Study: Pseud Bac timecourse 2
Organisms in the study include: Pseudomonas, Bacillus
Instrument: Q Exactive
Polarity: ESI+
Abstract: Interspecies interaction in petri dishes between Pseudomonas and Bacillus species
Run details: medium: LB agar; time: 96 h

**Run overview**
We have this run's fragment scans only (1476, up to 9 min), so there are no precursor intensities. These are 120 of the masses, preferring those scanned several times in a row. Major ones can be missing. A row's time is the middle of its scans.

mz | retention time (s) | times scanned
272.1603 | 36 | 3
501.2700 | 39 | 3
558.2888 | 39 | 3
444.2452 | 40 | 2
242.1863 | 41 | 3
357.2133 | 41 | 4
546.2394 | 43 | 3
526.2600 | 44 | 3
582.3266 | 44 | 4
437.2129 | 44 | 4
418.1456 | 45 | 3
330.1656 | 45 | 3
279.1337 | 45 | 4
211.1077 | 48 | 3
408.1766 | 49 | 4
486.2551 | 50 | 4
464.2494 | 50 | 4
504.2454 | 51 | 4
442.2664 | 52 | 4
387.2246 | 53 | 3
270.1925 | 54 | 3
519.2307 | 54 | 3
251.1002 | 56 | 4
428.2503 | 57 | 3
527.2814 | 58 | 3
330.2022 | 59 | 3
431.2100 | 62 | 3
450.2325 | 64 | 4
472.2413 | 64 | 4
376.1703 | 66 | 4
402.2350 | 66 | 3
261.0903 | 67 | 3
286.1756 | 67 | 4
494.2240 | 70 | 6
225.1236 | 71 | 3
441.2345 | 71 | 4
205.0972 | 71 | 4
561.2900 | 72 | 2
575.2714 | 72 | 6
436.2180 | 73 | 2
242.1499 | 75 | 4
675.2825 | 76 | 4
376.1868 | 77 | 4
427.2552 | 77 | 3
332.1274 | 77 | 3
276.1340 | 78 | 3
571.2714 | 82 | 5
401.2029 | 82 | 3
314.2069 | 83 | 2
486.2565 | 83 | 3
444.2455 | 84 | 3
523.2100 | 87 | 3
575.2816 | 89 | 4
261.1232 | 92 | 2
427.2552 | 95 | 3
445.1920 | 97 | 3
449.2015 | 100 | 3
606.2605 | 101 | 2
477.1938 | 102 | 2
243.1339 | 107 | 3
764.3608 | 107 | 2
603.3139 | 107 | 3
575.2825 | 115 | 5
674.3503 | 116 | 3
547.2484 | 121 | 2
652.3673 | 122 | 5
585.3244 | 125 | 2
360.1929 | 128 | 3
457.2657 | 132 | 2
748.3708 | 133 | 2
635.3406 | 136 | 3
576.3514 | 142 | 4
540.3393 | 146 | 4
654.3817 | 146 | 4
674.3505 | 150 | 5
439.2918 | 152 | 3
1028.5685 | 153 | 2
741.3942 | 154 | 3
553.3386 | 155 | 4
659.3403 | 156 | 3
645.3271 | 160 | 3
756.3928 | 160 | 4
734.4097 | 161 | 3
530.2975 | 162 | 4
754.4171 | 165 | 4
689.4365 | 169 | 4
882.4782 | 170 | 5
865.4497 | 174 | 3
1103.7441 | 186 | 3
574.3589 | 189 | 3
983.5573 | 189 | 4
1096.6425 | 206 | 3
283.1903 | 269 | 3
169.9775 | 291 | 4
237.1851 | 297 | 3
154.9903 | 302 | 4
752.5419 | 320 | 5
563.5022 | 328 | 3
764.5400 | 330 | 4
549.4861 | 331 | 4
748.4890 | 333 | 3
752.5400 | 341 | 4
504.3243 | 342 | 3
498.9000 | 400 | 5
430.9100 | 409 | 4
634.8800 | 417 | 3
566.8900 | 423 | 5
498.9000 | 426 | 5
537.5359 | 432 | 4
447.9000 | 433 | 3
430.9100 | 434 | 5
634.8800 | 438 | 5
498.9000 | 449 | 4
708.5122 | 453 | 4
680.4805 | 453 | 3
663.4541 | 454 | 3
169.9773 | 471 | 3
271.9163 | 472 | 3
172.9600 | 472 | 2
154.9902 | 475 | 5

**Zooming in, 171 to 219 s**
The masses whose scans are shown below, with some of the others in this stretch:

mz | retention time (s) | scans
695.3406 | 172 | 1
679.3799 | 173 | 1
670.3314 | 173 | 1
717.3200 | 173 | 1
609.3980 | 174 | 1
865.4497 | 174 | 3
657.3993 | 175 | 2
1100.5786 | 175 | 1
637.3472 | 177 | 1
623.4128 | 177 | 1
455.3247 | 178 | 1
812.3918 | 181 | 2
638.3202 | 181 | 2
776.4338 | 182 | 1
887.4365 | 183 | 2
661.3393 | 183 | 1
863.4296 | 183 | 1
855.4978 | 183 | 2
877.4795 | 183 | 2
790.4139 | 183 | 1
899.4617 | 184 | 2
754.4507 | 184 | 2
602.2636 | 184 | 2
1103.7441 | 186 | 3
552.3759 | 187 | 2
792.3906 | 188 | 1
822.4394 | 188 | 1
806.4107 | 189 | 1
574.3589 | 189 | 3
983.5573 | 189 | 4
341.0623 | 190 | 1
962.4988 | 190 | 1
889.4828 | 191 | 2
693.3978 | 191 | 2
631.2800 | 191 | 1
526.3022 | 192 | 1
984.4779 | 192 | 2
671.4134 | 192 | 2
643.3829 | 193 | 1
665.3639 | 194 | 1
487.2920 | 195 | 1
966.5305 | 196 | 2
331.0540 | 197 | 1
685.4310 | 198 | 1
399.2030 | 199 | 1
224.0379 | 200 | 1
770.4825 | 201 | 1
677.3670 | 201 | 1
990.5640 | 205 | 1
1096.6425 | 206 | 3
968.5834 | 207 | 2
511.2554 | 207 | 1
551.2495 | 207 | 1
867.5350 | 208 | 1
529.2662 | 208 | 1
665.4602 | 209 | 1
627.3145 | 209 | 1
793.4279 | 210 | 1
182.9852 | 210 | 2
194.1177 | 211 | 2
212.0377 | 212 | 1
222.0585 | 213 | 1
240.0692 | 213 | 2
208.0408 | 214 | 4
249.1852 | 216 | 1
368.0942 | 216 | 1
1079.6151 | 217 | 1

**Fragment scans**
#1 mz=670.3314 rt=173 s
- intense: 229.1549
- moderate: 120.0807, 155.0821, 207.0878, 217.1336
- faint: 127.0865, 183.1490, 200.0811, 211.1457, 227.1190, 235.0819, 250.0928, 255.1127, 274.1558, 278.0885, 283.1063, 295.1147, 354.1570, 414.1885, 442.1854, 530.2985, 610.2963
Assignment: Formula C37H41F2N7O3 ([M+H]+), rings plus double bonds: 20. No structure assigned.
Annotated peaks: 610.2963 C34H37FN7O3+ (loss of C3H5F) | 414.1885 C24H26F2NO3+ | 255.1127 C15H15N2O2+ | 229.1549 C11H21N2O3+ | 227.1190 C11H16FN2O2+ | 217.1336 C13H17N2O+ | 207.0878 C9H11N4O2+ | 183.1490 C10H19N2O+ | 127.0865 C6H11N2O+ | 120.0807 C8H10N+

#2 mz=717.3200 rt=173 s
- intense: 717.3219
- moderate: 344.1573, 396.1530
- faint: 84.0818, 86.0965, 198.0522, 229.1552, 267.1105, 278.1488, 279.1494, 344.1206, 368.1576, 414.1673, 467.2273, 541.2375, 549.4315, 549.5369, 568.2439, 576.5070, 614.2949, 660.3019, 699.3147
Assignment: Ion formula probably C35H46N6NaO9+. Another ion of the same compound would help confirm this. (p = 0.59).
Annotated peaks: 717.3219 C35H46N6NaO9+ (precursor) | 614.2949 C32H41N5NaO6+ | 541.2375 C24H34N6NaO7+ | 279.1494 C18H19N2O+ | 267.1105 C14H16N2NaO2+ | 229.1552 C11H21N2O3+ | 198.0522 C10H9NNaO2+ | 86.0965 C5H12N+ | 84.0818 C5H10N+

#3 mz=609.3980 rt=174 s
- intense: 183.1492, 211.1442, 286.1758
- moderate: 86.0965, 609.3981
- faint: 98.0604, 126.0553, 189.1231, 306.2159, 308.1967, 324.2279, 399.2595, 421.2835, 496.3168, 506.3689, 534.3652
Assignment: C30H53N6O7+; most likely C30H52N6O7 as [M+H]+. No structure assigned. (p = 0.96).
Annotated peaks: 609.3981 C30H53N6O7+ (precursor) | 399.2595 C19H35N4O5+ | 324.2279 C17H30N3O3+ | 286.1758 C13H24N3O4+ | 211.1442 C11H19N2O2+ | 189.1231 C8H17N2O3+ | 183.1492 C10H19N2O+ | 126.0553 C6H8NO2+ | 86.0965 C5H12N+

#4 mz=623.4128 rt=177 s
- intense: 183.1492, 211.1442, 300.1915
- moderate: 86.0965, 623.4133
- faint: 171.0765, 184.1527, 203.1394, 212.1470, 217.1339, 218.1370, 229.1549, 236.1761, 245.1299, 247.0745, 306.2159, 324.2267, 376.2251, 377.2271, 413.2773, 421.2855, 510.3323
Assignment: C31H55N6O7+; most likely C31H54N6O7 as [M+H]+. No structure assigned. (p = 0.92).
Annotated peaks: 623.4133 C31H55N6O7+ (precursor) | 300.1915 C14H26N3O4+ | 229.1549 C11H21N2O3+ | 217.1339 C13H17N2O+ | 211.1442 C11H19N2O2+ | 203.1394 C9H19N2O3+ | 183.1492 C10H19N2O+ | 86.0965 C5H12N+

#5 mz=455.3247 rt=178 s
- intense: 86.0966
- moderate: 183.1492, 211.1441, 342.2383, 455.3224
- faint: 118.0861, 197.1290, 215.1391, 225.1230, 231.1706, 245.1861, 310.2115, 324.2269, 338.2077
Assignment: C23H43N4O5+; most likely C23H42N4O5 as [M+H]+. No structure assigned. (p = 0.95).
Chance of each structure for C23H42N4O5 [M+H]+: 0.09 CC(C)CC(N)C(=O)N1CCCC1C(=O)NC(CC(C)C)C(=O)NC(CC(C)C)C(=O)O | 0.04 CCC(C)C(N)C(=O)N1CCCC1C(=O)NC(C(=O)NC(C(=O)O)C(C)CC)C(C)CC (in silico) | 0.87 none of these
Annotated peaks: 455.3224 C23H43N4O5+ (precursor) | 342.2383 C17H32N3O4+ | 310.2115 C16H28N3O3+ | 245.1861 C12H25N2O3+ | 231.1706 C11H23N2O3+ | 215.1391 C10H19N2O3+ | 211.1441 C11H19N2O2+ | 197.1290 C10H17N2O2+ | 183.1492 C10H19N2O+ | 86.0966 C5H12N+

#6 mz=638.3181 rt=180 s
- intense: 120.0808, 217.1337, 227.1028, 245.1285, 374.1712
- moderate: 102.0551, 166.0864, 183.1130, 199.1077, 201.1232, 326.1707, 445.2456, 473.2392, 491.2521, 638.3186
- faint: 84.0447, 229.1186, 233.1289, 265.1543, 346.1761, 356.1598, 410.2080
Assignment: C33H44N5O8+; most likely C33H43N5O8 as [M+H]+. No structure assigned. (p = 0.98).
Chance of each structure for C33H43N5O8 [M+H]+: 0.22 CC(C)C(NC(=O)C(CCC(=O)O)NC(=O)C1CCCN1C(=O)C(N)Cc1ccccc1)C(=O)NC(Cc1ccccc1)C(=O)O (in silico) | 0.78 none of these
Annotated peaks: 638.3186 C33H44N5O8+ (precursor) | 473.2392 C24H33N4O6+ | 445.2456 C23H33N4O5+ | 410.2080 C23H28N3O4+ | 374.1712 C19H24N3O5+ | 356.1598 C19H22N3O4+ | 346.1761 C18H24N3O4+ | 326.1707 C15H24N3O5+ | 265.1543 C14H21N2O3+ | 245.1285 C14H17N2O2+ | 233.1289 C13H17N2O2+ | 229.1186 C10H17N2O4+ | 227.1028 C10H15N2O4+ | 217.1337 C13H17N2O+ | 201.1232 C9H17N2O3+ | 199.1077 C9H15N2O3+ | 183.1130 C9H15N2O2+ | 166.0864 C9H12NO2+ | 120.0808 C8H10N+ | 102.0551 C4H8NO2+ | 84.0447 C4H6NO+

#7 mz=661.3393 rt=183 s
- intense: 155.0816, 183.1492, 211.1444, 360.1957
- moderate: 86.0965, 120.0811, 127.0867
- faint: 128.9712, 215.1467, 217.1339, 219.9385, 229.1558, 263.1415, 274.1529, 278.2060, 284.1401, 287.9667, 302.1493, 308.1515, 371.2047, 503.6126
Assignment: C32H49N6O7S+; most likely C32H48N6O7S as [M+H]+. No structure assigned. (p = 0.95). Likely class: Polypeptides.
Chance of each structure for C32H48N6O7S [M+H]+: 0.16 CSCCC(NC(=O)C(CC(C)C)NC(=O)C1CCCN1C(=O)C(Cc1ccccc1)NC(=O)C1CCCN1C(=O)CN)C(=O)O (in silico) | 0.05 CCC(C)C(NC(=O)C1CCCN1C(=O)C(Cc1ccccc1)NC(=O)C1CCCN1C(=O)CN)C(=O)NC(CCSC)C(=O)O (in silico) | 0.79 none of these
Annotated peaks: 284.1401 C16H18N3O2+ | 217.1339 C13H17N2O+ | 215.1467 C12H23OS+ | 211.1444 C11H19N2O2+ | 183.1492 C10H19N2O+ | 155.0816 C7H11N2O2+ | 127.0867 C6H11N2O+ | 120.0811 C8H10N+ | 86.0965 C5H12N+

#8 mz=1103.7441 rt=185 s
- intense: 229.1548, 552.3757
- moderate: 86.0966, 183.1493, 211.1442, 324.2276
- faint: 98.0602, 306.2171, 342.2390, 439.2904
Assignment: Composition C56H99N10O12+; not identified further. (p = 0.95).
Annotated peaks: 324.2276 C17H30N3O3+ | 229.1548 C11H21N2O3+ | 211.1442 C11H19N2O2+ | 183.1493 C10H19N2O+ | 86.0966 C5H12N+

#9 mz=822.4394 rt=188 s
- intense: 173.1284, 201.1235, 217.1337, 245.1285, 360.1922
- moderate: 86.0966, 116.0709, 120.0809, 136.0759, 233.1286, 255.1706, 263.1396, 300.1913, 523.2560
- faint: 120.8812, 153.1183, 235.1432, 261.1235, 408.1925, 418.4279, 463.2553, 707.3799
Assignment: C42H60N7O10+; most likely C42H59N7O10 as [M+H]+. No structure assigned. (p = 0.97). Likely class: Carboxylic acids and derivatives.
Chance of each structure for C42H59N7O10 [M+H]+: 0.08 CC(C)CC(NC(=O)C(N)CO)C(=O)NC(C(=O)NC(Cc1ccc(O)cc1)C(=O)N1CCCC1C(=O)NC(Cc1ccccc1)C(=O)N1CCCC1C(=O)O)C(C)C (in silico) | 0.03 CCC(C)C(NC(=O)C(N)CO)C(=O)NC(C(=O)NC(Cc1ccc(O)cc1)C(=O)N1CCCC1C(=O)NC(Cc1ccccc1)C(=O)N1CCCC1C(=O)O)C(C)C (in silico) | 0.89 none of these
Annotated peaks: 300.1913 C14H26N3O4+ | 263.1396 C14H19N2O3+ | 261.1235 C14H17N2O3+ | 255.1706 C13H23N2O3+ | 245.1285 C14H17N2O2+ | 233.1286 C13H17N2O2+ | 217.1337 C13H17N2O+ | 201.1235 C9H17N2O3+ | 173.1284 C8H17N2O2+ | 136.0759 C8H10NO+ | 120.0809 C8H10N+ | 116.0709 C5H10NO2+ | 86.0966 C5H12N+

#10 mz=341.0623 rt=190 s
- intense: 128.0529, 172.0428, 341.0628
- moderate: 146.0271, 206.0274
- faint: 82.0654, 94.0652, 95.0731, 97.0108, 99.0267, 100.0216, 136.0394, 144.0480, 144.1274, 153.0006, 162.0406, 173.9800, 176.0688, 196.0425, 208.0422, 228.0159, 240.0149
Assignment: C14H17N2O4S2+; most likely C14H16N2O4S2 as [M+H]+. No structure assigned. (p = 0.99).
Annotated peaks: 341.0628 C14H17N2O4S2+ (precursor) | 206.0274 C10H8NO2S+ | 196.0425 C9H10NO2S+ | 172.0428 C7H10NO2S+ | 146.0271 C5H8NO2S+ | 136.0394 C7H6NO2+ | 128.0529 C6H10NS+ | 100.0216 C4H6NS+ | 82.0654 C5H8N+

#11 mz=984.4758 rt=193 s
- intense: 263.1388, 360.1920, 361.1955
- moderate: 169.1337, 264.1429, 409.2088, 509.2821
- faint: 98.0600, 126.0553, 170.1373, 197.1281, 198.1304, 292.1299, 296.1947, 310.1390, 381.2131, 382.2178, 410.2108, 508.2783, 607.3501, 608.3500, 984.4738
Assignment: Ion formula probably C48H67N9NaO12+. This scan alone may not settle the call. (p = 0.72).
Annotated peaks: 984.4738 C48H67N9NaO12+ (precursor) | 263.1388 C14H19N2O3+ | 197.1281 C10H17N2O2+ | 169.1337 C9H17N2O+ | 126.0553 C6H8NO2+

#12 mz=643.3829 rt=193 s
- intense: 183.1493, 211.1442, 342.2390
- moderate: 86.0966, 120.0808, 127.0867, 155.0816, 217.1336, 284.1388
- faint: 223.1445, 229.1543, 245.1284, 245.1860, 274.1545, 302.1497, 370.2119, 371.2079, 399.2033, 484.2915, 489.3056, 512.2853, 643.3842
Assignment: [M+H]+ of C33H50N6O7; a weak lead is CCC(C)C(NC(=O)C1CCCN1C(=O)C(Cc1ccccc1)NC(=O)C1CCCN1C(=O)CN)C(=O)NC(CC(C)C)C(=O)O or something close to it. (p = 0.50). Likely class: Polypeptides.
Chance of each structure for C33H50N6O7 [M+H]+: 0.14 CCC(C)C(NC(=O)C1CCCN1C(=O)C(Cc1ccccc1)NC(=O)C1CCCN1C(=O)CN)C(=O)NC(CC(C)C)C(=O)O | 0.09 CCC(C)C(NC(=O)C(NC(=O)C1CCCN1C(=O)C(Cc1ccccc1)NC(=O)C1CCCN1C(=O)CN)C(C)CC)C(=O)O | 0.04 CC(C)CC(NC(=O)C(CC(C)C)NC(=O)C1CCCN1C(=O)C(Cc1ccccc1)NC(=O)C1CCCN1C(=O)CN)C(=O)O (in silico) | 0.73 none of these
Annotated peaks: 643.3842 C33H51N6O7+ (precursor) | 512.2853 C27H38N5O5+ | 489.3056 C26H41N4O5+ | 484.2915 C26H38N5O4+ | 399.2033 C21H27N4O4+ | 342.2390 C17H32N3O4+ | 302.1497 C16H20N3O3+ | 284.1388 C16H18N3O2+ | 274.1545 C15H20N3O2+ | 245.1860 C12H25N2O3+ | 245.1284 C14H17N2O2+ | 229.1543 C11H21N2O3+ | 217.1336 C13H17N2O+ | 211.1442 C11H19N2O2+ | 183.1493 C10H19N2O+ | 155.0816 C7H11N2O2+ | 127.0867 C6H11N2O+ | 120.0808 C8H10N+ | 86.0966 C5H12N+

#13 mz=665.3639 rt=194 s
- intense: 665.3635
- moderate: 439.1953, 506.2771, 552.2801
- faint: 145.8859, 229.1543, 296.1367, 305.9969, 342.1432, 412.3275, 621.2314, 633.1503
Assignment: Appears at about the same time as scan 12, and the two masses fit one molecule, C33H50N6O7, as [M+H]+ there and [M+Na]+ here. The ion is then C33H50N6NaO7+.
Annotated peaks: 665.3635 C33H50N6NaO7+ (precursor) | 342.1432 C16H21N3NaO4+ | 296.1367 C15H19N3NaO2+ | 229.1543 C11H21N2O3+

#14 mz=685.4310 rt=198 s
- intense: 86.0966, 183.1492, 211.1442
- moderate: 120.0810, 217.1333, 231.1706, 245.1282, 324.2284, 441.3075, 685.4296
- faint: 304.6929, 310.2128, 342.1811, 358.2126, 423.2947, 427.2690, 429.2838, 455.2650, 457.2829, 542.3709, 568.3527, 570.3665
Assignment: C36H57N6O7+; most likely C36H56N6O7 as [M+H]+. No structure assigned. (p = 0.98).
Annotated peaks: 685.4296 C36H57N6O7+ (precursor) | 570.3665 C31H48N5O5+ | 542.3709 C30H48N5O4+ | 455.2650 C25H35N4O4+ | 441.3075 C22H41N4O5+ | 358.2126 C20H28N3O3+ | 342.1811 C19H24N3O3+ | 324.2284 C17H30N3O3+ | 310.2128 C16H28N3O3+ | 245.1282 C14H17N2O2+ | 231.1706 C11H23N2O3+ | 217.1333 C13H17N2O+ | 211.1442 C11H19N2O2+ | 183.1492 C10H19N2O+ | 120.0810 C8H10N+ | 86.0966 C5H12N+

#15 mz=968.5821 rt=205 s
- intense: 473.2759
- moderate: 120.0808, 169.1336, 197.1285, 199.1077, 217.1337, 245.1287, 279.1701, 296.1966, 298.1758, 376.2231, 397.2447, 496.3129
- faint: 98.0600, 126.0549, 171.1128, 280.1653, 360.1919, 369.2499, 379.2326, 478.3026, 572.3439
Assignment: [M+H]+ of C49H77N9O11; a weak lead is CC(C)CC(NC(=O)C(Cc1ccccc1)NC(=O)C1CCCN1C(=O)C1CCCN1C(=O)C(NC(=O)C(NC(=O)C(NC(=O)C1CCCN1C(=O)C(N)C(C)O)C(C)C)C(C)C)C(C)C)C(=O)O or something close to it. (p = 0.51).
Chance of each structure for C49H77N9O11 [M+H]+: 0.29 CC(C)CC(NC(=O)C(Cc1ccccc1)NC(=O)C1CCCN1C(=O)C1CCCN1C(=O)C(NC(=O)C(NC(=O)C(NC(=O)C1CCCN1C(=O)C(N)C(C)O)C(C)C)C(C)C)C(C)C)C(=O)O | 0.71 none of these
Annotated peaks: 379.2326 C18H35O8+ | 376.2231 C20H30N3O4+ | 360.1919 C19H26N3O4+ | 298.1758 C14H24N3O4+ | 296.1966 C15H26N3O3+ | 280.1653 C14H22N3O3+ | 279.1701 C15H23N2O3+ | 245.1287 C14H17N2O2+ | 217.1337 C13H17N2O+ | 199.1077 C9H15N2O3+ | 197.1285 C10H17N2O2+ | 171.1128 C8H15N2O2+ | 169.1336 C9H17N2O+ | 126.0549 C6H8NO2+ | 120.0808 C8H10N+ | 98.0600 C5H8NO+

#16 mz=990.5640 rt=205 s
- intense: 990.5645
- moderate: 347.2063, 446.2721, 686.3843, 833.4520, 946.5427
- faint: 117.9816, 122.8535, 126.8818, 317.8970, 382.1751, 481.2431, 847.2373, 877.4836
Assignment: Comes out with scan 15, and the two masses fit one molecule, C49H77N9O11, as [M+H]+ there and [M+Na]+ here. The ion is then C49H77N9NaO11+.
Annotated peaks: 990.5645 C49H77N9NaO11+ (precursor) | 833.4520 C41H62N8NaO9+

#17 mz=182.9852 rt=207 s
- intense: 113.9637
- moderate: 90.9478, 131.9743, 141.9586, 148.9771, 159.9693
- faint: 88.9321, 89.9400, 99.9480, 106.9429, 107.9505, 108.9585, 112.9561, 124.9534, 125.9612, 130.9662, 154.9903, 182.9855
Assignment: Likely inorganic or metal-containing ion. (p = 0.80)

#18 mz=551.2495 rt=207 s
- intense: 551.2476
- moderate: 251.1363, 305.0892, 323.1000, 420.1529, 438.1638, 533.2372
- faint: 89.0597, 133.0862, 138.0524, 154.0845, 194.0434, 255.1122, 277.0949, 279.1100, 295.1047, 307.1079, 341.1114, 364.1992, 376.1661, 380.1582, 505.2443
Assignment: C27H36N4NaO7+; most likely C27H36N4O7 as [M+Na]+. No structure assigned. (p = 0.86).
Annotated peaks: 551.2476 C27H36N4NaO7+ (precursor) | 533.2372 C27H34N4NaO6+ (loss of H2O) | 505.2443 C26H34N4NaO5+ (loss of CH2O2) | 438.1638 C21H25N3NaO6+ | 420.1529 C21H23N3NaO5+ | 364.1992 C20H27N3NaO2+ | 341.1114 C16H18N2NaO5+ | 277.0949 C15H14N2NaO2+ | 255.1122 C15H15N2O2+ | 251.1363 C11H20N2NaO3+ | 138.0524 C5H9NNaO2+

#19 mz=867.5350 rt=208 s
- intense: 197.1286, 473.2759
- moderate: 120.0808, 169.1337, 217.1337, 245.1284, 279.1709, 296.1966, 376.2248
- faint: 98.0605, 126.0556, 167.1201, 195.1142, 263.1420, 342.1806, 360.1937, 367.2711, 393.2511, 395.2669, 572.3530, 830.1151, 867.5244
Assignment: Ion formula probably C45H71N8O9+. (p = 0.66).
Annotated peaks: 867.5244 C45H71N8O9+ (precursor) | 376.2248 C21H26N7+ | 360.1937 C20H22N7+ | 296.1966 C15H26N3O3+ | 279.1709 C15H23N2O3+ | 245.1284 C14H17N2O2+ | 217.1337 C13H17N2O+ | 197.1286 C10H17N2O2+ | 169.1337 C9H17N2O+ | 126.0556 C6H8NO2+ | 120.0808 C8H10N+ | 98.0605 C5H8NO+

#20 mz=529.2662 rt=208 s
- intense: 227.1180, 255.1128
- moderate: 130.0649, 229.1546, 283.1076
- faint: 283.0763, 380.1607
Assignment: Appears at about the same time as scan 18, and the two masses fit one molecule, C27H36N4O7, as [M+Na]+ there and [M+H]+ here. The ion is then C27H37N4O7+.
Annotated peaks: 380.1607 C21H22N3O4+ | 283.1076 C16H15N2O3+ | 255.1128 C15H15N2O2+ | 229.1546 C11H21N2O3+ | 227.1180 C14H15N2O+ | 130.0649 C9H8N+

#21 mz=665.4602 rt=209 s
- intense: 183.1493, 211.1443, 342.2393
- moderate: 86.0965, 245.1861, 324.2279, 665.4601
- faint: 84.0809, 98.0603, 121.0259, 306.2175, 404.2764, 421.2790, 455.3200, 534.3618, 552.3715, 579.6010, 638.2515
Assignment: C34H61N6O7+; most likely C34H60N6O7 as [M+H]+. No structure assigned. (p = 0.78).
Annotated peaks: 665.4601 C34H61N6O7+ (precursor) | 455.3200 C18H43N6O7+ | 342.2393 C17H32N3O4+ | 324.2279 C17H30N3O3+ | 306.2175 C17H28N3O2+ | 245.1861 C12H25N2O3+ | 211.1443 C11H19N2O2+ | 183.1493 C10H19N2O+ | 86.0965 C5H12N+

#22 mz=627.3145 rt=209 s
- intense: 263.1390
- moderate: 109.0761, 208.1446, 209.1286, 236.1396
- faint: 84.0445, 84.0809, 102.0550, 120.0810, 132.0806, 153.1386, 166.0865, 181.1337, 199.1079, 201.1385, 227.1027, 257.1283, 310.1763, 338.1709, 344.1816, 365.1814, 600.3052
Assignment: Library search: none. Formula: undetermined. Fragments with one fitting formula: 153.1386 C9H17N2+, 109.0761 C6H9N2+, 102.0550 C4H8NO2+.

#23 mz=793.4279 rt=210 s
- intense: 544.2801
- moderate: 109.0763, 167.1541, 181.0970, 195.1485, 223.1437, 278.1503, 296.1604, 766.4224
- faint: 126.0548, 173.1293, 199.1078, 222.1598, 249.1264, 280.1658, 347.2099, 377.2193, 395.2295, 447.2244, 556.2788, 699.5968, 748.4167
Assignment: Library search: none. Formula: undetermined. Fragments with one fitting formula: 167.1541 C10H19N2+, 126.0548 C6H8NO2+, 109.0763 C6H9N2+.

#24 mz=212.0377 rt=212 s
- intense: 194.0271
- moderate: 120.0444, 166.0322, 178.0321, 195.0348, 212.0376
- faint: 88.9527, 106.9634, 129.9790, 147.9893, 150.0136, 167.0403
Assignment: C9H10NO3S+; most likely C9H9NO3S as [M+H]+. No structure assigned. (p = 0.92).
Annotated peaks: 212.0376 C9H10NO3S+ (precursor) | 195.0348 C9H9NO2S+• | 194.0271 C9H8NO2S+ (loss of H2O) | 166.0322 C8H8NOS+ (loss of CH2O2) | 120.0444 C7H6NO+ (loss of C2H4O2S)

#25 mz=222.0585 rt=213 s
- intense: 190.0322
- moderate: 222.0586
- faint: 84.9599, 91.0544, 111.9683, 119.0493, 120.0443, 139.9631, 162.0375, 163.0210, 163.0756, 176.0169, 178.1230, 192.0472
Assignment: Composition C11H12NO2S+; not identified further. (p = 1.00).
Annotated peaks: 222.0586 C11H12NO2S+ (precursor) | 190.0322 C10H8NOS+ (loss of CH4O) | 176.0169 C9H6NOS+ (loss of C2H6O)

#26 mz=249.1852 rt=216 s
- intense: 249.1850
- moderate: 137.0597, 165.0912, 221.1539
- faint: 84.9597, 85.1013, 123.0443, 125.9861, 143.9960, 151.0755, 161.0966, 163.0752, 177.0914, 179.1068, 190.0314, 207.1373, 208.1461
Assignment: Composition C16H25O2+; not identified further. (p = 1.00).
Annotated peaks: 249.1850 C16H25O2+ (precursor) | 221.1539 C14H21O2+ (loss of C2H4) | 165.0912 C10H13O2+ (loss of C6H12) | 151.0755 C9H11O2+ (loss of C7H14) | 137.0597 C8H9O2+

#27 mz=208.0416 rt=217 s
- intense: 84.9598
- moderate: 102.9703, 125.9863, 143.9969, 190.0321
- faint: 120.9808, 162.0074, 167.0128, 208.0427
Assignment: Likely inorganic or metal-containing ion. (p = 0.80)

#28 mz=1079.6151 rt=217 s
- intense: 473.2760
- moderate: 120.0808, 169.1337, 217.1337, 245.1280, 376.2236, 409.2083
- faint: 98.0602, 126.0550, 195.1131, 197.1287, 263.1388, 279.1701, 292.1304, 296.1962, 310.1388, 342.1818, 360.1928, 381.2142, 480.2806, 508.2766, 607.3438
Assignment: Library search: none. Formula: undetermined. Fragments with one fitting formula: 169.1337 C9H17N2O+, 126.0550 C6H8NO2+, 120.0808 C8H10N+.

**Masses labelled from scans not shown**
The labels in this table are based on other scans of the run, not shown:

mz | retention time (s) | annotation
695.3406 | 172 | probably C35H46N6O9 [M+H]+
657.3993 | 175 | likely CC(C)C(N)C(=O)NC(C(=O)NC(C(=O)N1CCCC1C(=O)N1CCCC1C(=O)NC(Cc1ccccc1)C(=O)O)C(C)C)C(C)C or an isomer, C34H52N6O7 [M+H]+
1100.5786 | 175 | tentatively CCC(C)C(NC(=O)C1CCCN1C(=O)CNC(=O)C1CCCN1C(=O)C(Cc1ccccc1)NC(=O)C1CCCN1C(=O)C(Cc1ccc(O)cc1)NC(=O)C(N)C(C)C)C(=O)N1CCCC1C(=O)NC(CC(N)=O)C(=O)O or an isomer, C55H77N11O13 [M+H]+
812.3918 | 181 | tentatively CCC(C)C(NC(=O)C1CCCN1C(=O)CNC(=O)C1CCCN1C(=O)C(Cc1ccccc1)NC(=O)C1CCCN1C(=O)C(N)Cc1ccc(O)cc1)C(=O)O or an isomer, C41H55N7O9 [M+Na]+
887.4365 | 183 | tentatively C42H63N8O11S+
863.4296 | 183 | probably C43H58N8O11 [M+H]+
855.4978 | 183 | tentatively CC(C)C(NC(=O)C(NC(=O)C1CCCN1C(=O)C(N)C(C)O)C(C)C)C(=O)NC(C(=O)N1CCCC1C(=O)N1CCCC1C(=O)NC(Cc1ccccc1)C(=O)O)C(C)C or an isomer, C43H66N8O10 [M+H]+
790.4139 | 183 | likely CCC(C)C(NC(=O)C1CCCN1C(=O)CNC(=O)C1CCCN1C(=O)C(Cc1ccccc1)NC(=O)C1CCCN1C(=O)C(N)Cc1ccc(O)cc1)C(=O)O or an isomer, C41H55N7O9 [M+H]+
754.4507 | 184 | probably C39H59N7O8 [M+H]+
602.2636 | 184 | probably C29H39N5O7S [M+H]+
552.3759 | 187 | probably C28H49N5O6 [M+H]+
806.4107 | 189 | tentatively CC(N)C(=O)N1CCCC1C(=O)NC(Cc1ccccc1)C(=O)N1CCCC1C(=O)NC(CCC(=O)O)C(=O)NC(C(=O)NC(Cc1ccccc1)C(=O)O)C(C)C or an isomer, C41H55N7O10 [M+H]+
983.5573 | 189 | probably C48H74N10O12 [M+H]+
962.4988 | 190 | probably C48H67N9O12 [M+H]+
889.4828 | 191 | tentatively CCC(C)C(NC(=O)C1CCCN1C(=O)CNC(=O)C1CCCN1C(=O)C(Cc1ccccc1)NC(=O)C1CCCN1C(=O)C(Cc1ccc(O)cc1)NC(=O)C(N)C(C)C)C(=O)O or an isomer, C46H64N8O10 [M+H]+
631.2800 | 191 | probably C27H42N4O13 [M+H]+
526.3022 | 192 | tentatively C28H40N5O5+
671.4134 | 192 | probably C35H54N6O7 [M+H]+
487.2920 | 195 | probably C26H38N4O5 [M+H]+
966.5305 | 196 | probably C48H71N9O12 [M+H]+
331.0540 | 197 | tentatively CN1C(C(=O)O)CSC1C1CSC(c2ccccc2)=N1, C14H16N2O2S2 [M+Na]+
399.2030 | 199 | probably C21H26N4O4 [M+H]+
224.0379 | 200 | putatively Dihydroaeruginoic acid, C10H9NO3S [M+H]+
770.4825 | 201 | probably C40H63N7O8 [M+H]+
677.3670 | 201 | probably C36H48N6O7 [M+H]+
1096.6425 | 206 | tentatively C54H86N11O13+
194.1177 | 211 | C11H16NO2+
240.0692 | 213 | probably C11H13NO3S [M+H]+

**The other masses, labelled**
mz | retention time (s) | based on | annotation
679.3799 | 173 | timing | probably [M+Na]+ of the molecule that gives 657.3993 (C34H52N6O7)
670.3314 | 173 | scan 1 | probably C37H41F2N7O3 [M+H]+
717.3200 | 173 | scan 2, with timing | probably [M+Na]+ of the molecule that gives 695.3406 (C35H46N6O9)
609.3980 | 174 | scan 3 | probably C30H52N6O7 [M+H]+
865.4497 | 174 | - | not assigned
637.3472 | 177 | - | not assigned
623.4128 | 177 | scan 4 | probably C31H54N6O7 [M+H]+
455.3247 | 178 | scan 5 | probably C23H42N4O5 [M+H]+
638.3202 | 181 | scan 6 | probably C33H43N5O8 [M+H]+
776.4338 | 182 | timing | probably [M+Na]+ of the molecule that gives 754.4507 (C39H59N7O8)
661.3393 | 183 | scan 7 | probably C32H48N6O7S [M+H]+
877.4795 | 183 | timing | probably [M+Na]+ of the molecule that gives 855.4978 (C43H66N8O10)
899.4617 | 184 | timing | probably [M+2Na-H]+ of the molecule that gives 855.4978 (C43H66N8O10)
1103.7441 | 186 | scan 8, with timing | probably [2M+H]+ of the molecule that gives 552.3759 (C28H49N5O6)
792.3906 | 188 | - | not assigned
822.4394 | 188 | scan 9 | probably C42H59N7O10 [M+H]+
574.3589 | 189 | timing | probably [M+Na]+ of the molecule that gives 552.3759 (C28H49N5O6)
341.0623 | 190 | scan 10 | probably C14H16N2O4S2 [M+H]+
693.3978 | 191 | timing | probably [M+Na]+ of the molecule that gives 671.4134 (C35H54N6O7)
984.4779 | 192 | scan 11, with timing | probably [M+Na]+ of the molecule that gives 962.4988 (C48H67N9O12)
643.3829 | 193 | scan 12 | tentatively CCC(C)C(NC(=O)C1CCCN1C(=O)C(Cc1ccccc1)NC(=O)C1CCCN1C(=O)CN)C(=O)NC(CC(C)C)C(=O)O or an isomer, C33H50N6O7 [M+H]+
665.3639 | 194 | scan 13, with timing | probably [M+Na]+ of the molecule that gives 643.3829 (C33H50N6O7)
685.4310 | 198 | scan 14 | probably C36H56N6O7 [M+H]+
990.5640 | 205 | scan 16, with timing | probably [M+Na]+ of the molecule that gives 968.5834 (C49H77N9O11)
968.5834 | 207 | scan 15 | tentatively CC(C)CC(NC(=O)C(Cc1ccccc1)NC(=O)C1CCCN1C(=O)C1CCCN1C(=O)C(NC(=O)C(NC(=O)C(NC(=O)C1CCCN1C(=O)C(N)C(C)O)C(C)C)C(C)C)C(C)C)C(=O)O or an isomer, C49H77N9O11 [M+H]+
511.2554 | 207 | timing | probably [M+H-H2O]+ of the molecule that gives 529.2662 (C27H36N4O7)
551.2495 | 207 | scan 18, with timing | probably [M+Na]+ of the molecule that gives 529.2662 (C27H36N4O7)
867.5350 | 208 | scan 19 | tentatively C45H71N8O9+
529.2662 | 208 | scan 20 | probably C27H36N4O7 [M+H]+
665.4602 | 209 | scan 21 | probably C34H60N6O7 [M+H]+
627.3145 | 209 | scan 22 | not assigned
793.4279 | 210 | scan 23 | not assigned
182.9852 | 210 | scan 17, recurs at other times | probably an inorganic or metal-containing ion (perhaps background, or a peak's tail)
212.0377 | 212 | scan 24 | probably C9H9NO3S [M+H]+
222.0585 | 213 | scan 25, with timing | probably [M+H-H2O]+ of the molecule that gives 240.0692 (C11H13NO3S)
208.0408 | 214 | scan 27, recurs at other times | probably an inorganic or metal-containing ion (perhaps background, or a peak's tail)
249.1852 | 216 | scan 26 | C16H25O2+
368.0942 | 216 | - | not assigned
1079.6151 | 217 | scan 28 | not assigned

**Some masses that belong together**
- At 172 s, 2 masses probably come from one molecule, C35H46N6O9: 695.3406 [M+H]+ and 717.3200 [M+Na]+.
- At 175 s, 2 masses probably come from one molecule, likely CC(C)C(N)C(=O)NC(C(=O)NC(C(=O)N1CCCC1C(=O)N1CCCC1C(=O)NC(Cc1ccccc1)C(=O)O)C(C)C)C(C)C or an isomer (C34H52N6O7): 657.3993 [M+H]+ and 679.3799 [M+Na]+.
- At 183 s, 3 masses probably come from one molecule, tentatively CC(C)C(NC(=O)C(NC(=O)C1CCCN1C(=O)C(N)C(C)O)C(C)C)C(=O)NC(C(=O)N1CCCC1C(=O)N1CCCC1C(=O)NC(Cc1ccccc1)C(=O)O)C(C)C or an isomer (C43H66N8O10): 855.4978 [M+H]+, 877.4795 [M+Na]+ and 899.4617 [M+2Na-H]+.
- At 184 s, 2 masses probably come from one molecule, C39H59N7O8: 754.4507 [M+H]+ and 776.4338 [M+Na]+.
- At 187 s, 3 masses probably come from one molecule, C28H49N5O6: 552.3759 [M+H]+, 574.3589 [M+Na]+ and 1103.7441 [2M+H]+.
- At 190 s, 2 masses probably come from one molecule, C48H67N9O12: 962.4988 [M+H]+ and 984.4779 [M+Na]+.
- At 192 s, 2 masses probably come from one molecule, C35H54N6O7: 671.4134 [M+H]+ and 693.3978 [M+Na]+.
- At 193 s, 2 masses probably come from one molecule, tentatively CCC(C)C(NC(=O)C1CCCN1C(=O)C(Cc1ccccc1)NC(=O)C1CCCN1C(=O)CN)C(=O)NC(CC(C)C)C(=O)O or an isomer (C33H50N6O7): 643.3829 [M+H]+ and 665.3639 [M+Na]+.
- At 207 s, 2 masses probably come from one molecule, tentatively CC(C)CC(NC(=O)C(Cc1ccccc1)NC(=O)C1CCCN1C(=O)C1CCCN1C(=O)C(NC(=O)C(NC(=O)C(NC(=O)C1CCCN1C(=O)C(N)C(C)O)C(C)C)C(C)C)C(C)C)C(=O)O or an isomer (C49H77N9O11): 968.5834 [M+H]+ and 990.5640 [M+Na]+.
- At 208 s, 3 masses probably come from one molecule, C27H36N4O7: 529.2662 [M+H]+, 551.2495 [M+Na]+ and 511.2554 [M+H-H2O]+.
- At 213 s, 2 masses probably come from one molecule, C11H13NO3S: 240.0692 [M+H]+ and 222.0585 [M+H-H2O]+.